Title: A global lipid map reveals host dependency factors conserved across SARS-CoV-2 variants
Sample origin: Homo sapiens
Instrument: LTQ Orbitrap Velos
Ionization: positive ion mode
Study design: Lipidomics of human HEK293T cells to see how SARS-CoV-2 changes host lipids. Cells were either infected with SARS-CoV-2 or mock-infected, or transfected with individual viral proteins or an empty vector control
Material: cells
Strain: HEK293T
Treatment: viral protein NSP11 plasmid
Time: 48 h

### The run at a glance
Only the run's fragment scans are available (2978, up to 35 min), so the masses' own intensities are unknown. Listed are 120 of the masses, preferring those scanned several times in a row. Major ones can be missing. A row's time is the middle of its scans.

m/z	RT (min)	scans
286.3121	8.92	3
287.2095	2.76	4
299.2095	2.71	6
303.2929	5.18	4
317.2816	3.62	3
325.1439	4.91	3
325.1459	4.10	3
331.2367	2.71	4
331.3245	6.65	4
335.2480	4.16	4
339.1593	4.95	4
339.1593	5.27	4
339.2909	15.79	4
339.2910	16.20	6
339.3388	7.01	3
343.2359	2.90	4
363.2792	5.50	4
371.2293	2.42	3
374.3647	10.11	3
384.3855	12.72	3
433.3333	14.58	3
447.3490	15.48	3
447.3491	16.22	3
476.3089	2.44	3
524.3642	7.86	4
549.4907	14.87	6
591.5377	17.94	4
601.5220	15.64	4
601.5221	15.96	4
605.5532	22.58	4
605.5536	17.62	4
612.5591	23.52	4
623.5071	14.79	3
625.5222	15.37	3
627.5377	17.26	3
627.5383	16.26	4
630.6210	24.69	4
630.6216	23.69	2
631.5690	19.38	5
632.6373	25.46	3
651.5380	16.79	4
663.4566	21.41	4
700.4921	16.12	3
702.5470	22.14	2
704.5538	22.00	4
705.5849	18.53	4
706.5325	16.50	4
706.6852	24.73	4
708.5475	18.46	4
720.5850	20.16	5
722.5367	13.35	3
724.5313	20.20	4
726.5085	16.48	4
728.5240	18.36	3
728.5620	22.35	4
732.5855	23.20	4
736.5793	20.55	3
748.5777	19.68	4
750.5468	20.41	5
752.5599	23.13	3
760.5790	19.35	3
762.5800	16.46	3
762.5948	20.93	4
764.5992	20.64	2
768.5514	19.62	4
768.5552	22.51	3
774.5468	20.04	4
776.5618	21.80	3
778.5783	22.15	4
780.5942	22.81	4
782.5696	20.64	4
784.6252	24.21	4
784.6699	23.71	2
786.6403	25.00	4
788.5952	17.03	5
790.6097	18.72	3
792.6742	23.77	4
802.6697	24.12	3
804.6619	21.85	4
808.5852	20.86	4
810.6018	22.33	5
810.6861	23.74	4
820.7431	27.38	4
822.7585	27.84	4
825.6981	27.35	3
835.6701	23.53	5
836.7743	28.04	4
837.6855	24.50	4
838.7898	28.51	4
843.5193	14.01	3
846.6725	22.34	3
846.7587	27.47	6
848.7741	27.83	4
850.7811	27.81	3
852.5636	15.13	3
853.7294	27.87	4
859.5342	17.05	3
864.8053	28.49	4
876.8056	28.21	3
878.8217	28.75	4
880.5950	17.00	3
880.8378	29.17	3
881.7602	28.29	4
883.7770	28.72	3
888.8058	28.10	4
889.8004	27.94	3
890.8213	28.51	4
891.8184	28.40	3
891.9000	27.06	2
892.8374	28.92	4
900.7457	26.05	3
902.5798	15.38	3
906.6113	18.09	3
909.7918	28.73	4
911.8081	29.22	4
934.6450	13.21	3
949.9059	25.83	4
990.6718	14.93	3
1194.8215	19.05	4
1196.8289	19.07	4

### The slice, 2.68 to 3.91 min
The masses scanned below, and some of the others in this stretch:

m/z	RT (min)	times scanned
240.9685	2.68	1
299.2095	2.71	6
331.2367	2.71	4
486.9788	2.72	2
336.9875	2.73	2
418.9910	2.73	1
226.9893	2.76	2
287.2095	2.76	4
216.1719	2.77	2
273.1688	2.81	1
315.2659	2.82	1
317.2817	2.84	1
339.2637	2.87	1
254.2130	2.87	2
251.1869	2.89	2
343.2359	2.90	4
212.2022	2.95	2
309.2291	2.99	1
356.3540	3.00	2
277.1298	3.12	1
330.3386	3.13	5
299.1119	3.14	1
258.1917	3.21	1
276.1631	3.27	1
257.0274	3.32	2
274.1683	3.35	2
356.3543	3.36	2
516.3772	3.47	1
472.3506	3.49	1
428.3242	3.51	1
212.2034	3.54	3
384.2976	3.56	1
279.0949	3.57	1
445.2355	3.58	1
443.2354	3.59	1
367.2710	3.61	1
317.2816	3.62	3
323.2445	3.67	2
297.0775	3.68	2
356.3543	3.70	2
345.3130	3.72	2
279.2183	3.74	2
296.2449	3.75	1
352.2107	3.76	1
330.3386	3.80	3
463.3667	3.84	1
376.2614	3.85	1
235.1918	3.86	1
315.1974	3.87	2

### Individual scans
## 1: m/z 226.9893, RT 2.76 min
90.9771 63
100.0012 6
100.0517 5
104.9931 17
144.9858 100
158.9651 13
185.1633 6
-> Likely inorganic or metal-containing ion. Estimated probability 0.80.

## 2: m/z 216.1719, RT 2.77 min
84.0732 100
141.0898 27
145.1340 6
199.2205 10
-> Ion formula C10H22N3O2+; adduct and structure open. This scan alone may not settle the call. Much of the strong signal is not assigned to this ion.

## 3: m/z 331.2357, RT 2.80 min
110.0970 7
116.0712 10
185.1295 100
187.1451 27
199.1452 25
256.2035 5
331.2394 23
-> Tentative formulas, best first: C15H31N4O4+ 0.78. If right, neutral C15H30N4O4, [M+H]+. Under C15H31N4O4+: assigned product ions: 256.2035 C13H26N3O2+, 199.1452 C10H19N2O2+, 187.1451 C9H19N2O2+, 185.1295 C9H17N2O2+, 116.0712 C5H10NO2+, 110.0970 C7H12N+. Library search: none.

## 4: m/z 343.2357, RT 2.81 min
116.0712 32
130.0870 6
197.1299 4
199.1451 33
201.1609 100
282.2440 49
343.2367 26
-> Small ions: 130.0870 C6H12NO2+, 116.0712 C5H10NO2+. Formula: undetermined. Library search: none.

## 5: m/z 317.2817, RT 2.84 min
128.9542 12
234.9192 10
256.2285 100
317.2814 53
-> Ion formula probably C17H37N2O3+. This ion alone may not settle the call. Estimated probability 0.60.
Assigned peaks: m/z 256.2285 C15H30NO2+ | m/z 317.2814 precursor

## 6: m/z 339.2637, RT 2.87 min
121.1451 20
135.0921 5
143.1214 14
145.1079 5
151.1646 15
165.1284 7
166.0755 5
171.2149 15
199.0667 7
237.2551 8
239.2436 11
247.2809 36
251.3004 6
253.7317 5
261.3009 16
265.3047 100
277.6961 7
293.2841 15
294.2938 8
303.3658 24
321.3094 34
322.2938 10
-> Small ions: 165.1284 C11H17O+, 135.0921 C8H11N2+. Formula: undetermined. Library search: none.

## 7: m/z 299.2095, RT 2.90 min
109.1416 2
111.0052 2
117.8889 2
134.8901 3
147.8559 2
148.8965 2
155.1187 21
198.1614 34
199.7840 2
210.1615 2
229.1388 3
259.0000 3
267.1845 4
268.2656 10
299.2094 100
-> Losses from the precursor: CH4O to 267.1845. Small ions: 155.1187 C8H15N2O+. Formula: undetermined. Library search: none.

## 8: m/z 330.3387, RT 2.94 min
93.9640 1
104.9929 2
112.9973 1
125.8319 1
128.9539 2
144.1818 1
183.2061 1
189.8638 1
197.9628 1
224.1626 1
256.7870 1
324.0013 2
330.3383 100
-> Ion formula probably C20H44NO2+. This scan alone may not settle the call.

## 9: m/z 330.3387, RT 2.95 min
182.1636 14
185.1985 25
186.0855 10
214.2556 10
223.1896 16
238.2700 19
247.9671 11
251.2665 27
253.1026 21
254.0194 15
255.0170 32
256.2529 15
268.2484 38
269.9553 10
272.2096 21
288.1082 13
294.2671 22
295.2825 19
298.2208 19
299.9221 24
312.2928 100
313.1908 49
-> Ion formula probably C20H44NO2+. This scan alone may not settle the call. Much of the strong signal is not assigned to this ion.

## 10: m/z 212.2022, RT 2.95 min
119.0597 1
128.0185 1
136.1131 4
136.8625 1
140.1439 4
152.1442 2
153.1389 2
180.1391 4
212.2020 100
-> Ion formula probably C13H26NO+.

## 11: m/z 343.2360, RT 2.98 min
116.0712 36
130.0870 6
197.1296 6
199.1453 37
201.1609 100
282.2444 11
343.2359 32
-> Small ions: 130.0870 C6H12NO2+, 116.0712 C5H10NO2+. Tentative formulas, best first: C16H31N4O4+ 0.39. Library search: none.

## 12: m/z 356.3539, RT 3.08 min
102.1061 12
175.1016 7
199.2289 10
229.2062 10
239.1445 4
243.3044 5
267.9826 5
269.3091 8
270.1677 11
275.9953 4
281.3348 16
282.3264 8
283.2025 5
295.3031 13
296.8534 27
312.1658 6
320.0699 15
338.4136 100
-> Ion formula probably C22H46NO2+. Much of the strong signal is not assigned to this ion.

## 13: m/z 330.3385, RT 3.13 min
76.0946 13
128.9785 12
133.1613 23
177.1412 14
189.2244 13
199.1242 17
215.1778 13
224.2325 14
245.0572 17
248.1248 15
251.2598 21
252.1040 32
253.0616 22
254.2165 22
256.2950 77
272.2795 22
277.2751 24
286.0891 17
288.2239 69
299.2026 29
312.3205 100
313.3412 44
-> Ion formula probably C20H44NO2+. Much of the strong signal is not assigned to this ion.

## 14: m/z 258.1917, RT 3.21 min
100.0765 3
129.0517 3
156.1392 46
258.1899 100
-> Formula: undetermined. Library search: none.

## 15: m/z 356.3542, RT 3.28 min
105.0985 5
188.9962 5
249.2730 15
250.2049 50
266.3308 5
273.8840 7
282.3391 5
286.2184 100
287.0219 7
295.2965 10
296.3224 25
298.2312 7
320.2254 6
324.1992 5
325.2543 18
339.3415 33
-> Ion formula probably C22H46NO2+. Much of the strong signal is not assigned to this ion.

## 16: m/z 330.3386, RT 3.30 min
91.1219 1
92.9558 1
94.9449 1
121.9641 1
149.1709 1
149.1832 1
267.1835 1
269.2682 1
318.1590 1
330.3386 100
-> Ion formula probably C20H44NO2+. This scan alone may not settle the call.

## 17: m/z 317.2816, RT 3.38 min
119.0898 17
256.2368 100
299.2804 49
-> Ion formula C17H37N2O3+; adduct and structure open. This scan alone may not settle the call. Much of the strong signal is not assigned to this ion.

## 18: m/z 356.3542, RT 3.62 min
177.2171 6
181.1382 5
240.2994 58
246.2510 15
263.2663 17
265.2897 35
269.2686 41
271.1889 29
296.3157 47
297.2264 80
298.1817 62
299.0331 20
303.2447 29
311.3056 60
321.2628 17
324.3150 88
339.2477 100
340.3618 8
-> Ion formula probably C22H46NO2+. Much of the strong signal is not assigned to this ion.

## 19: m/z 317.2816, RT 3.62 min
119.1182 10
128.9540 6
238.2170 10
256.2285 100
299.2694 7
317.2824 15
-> C17H37N2O3+; most likely C17H36N2O3 as [M+H]+. No structure assigned. Estimated probability 0.84.
Assigned peaks: m/z 119.1182 C5H15N2O+ | m/z 238.2170 C15H28NO+ | m/z 256.2285 C15H30NO2+ | m/z 317.2824 precursor
Possible structures for C17H36N2O3 [M+H]+ (probability): O=C(CCCCCCCCCCCO)NCCCNCCO (in silico) (0.08) | CCCCCCCCCC(O)CC(=O)NCCCNCCO (in silico) (0.07) | not listed (0.85)

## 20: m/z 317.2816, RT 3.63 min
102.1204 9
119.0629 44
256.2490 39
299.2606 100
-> Ion formula C17H37N2O3+; adduct and structure open. This scan alone may not settle the call. Much of the strong signal is not assigned to this ion.

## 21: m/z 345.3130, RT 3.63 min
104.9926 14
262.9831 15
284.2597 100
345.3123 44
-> Tentative formulas, best first: C19H41N2O3+ 0.25. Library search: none.

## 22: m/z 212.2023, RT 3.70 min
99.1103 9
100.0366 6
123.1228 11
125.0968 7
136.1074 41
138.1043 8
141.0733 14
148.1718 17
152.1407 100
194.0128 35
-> Ion formula probably C13H26NO+. This scan alone may not settle the call. Much of the strong signal is not assigned to this ion.

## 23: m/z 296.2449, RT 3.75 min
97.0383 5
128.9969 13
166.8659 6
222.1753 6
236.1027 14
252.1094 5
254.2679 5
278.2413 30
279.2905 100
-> Ion formula probably C14H34NO5+. This ion alone may not settle the call. Much of the strong signal is not assigned to this ion.

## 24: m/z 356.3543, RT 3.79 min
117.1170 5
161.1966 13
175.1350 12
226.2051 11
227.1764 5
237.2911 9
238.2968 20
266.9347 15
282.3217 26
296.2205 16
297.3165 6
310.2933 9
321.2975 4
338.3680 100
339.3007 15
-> Ion formula probably C22H46NO2+. This scan alone may not settle the call. Much of the strong signal is not assigned to this ion.

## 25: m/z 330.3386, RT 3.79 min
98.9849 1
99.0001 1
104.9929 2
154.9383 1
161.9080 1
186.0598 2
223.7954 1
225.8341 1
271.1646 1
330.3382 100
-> Ion formula probably C20H44NO2+.

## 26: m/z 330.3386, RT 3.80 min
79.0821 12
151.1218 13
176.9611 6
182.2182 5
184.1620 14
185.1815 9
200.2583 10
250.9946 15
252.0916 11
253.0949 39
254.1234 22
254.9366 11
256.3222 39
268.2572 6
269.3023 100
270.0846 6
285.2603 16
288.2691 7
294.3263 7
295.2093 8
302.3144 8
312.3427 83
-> Ion formula probably C20H44NO2+. Much of the strong signal is not assigned to this ion.

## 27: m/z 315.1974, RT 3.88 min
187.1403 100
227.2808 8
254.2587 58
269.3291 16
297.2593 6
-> Ion formula probably C20H27O3+. This scan alone may not settle the call. Much of the strong signal is not assigned to this ion.

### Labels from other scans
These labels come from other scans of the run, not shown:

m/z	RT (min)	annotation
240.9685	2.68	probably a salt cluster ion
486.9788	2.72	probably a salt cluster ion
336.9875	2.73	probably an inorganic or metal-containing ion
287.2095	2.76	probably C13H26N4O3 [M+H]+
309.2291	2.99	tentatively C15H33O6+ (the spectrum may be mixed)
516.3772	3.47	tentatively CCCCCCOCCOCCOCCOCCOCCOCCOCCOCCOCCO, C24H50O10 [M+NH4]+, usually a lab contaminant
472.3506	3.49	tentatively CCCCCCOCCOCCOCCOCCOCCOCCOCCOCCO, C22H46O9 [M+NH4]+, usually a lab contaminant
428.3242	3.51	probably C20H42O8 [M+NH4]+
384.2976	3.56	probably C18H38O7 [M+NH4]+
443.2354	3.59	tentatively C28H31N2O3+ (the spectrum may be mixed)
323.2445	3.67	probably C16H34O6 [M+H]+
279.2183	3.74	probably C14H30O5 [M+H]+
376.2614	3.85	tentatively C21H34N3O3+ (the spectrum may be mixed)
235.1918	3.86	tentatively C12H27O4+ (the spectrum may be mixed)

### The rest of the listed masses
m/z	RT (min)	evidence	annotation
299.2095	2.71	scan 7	unlabelled
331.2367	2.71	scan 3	unlabelled
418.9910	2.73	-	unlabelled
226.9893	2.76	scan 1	probably an inorganic or metal-containing ion
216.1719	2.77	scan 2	probably C10H22N3O2+ (the spectrum may be mixed)
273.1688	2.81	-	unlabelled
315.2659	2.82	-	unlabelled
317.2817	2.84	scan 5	tentatively C17H37N2O3+
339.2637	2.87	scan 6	unlabelled
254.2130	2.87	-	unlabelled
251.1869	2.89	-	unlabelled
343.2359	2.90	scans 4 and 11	unlabelled
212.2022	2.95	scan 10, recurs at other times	tentatively C13H26NO+ (perhaps background, or a peak's tail)
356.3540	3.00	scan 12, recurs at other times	tentatively C22H46NO2+ (the spectrum may be mixed) (perhaps background, or a peak's tail)
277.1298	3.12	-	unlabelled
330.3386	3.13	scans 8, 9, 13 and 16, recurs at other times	tentatively C20H44NO2+ (perhaps background, or a peak's tail)
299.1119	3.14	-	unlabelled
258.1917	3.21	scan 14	unlabelled
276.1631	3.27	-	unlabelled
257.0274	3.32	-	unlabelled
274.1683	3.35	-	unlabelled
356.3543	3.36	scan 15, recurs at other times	tentatively C22H46NO2+ (the spectrum may be mixed) (perhaps background, or a peak's tail)
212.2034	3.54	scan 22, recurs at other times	tentatively C13H26NO+ (the spectrum may be mixed) (perhaps background, or a peak's tail)
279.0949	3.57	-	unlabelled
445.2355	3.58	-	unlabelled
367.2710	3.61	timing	probably [M+H]+ of the molecule that gives 384.2976 (C18H38O7)
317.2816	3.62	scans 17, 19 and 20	probably C17H36N2O3 [M+H]+
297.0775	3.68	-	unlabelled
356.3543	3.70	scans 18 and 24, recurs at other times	tentatively C22H46NO2+ (the spectrum may be mixed) (perhaps background, or a peak's tail)
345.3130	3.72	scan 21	unlabelled
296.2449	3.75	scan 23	tentatively C14H34NO5+ (the spectrum may be mixed)
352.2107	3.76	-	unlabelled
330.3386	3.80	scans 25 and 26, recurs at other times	tentatively C20H44NO2+ (perhaps background, or a peak's tail)
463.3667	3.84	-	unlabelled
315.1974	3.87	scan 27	tentatively C20H27O3+ (the spectrum may be mixed)

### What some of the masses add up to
- At 3.56 min, 2 masses probably come from one molecule, C18H38O7: 384.2976 [M+NH4]+ and 367.2710 [M+H]+.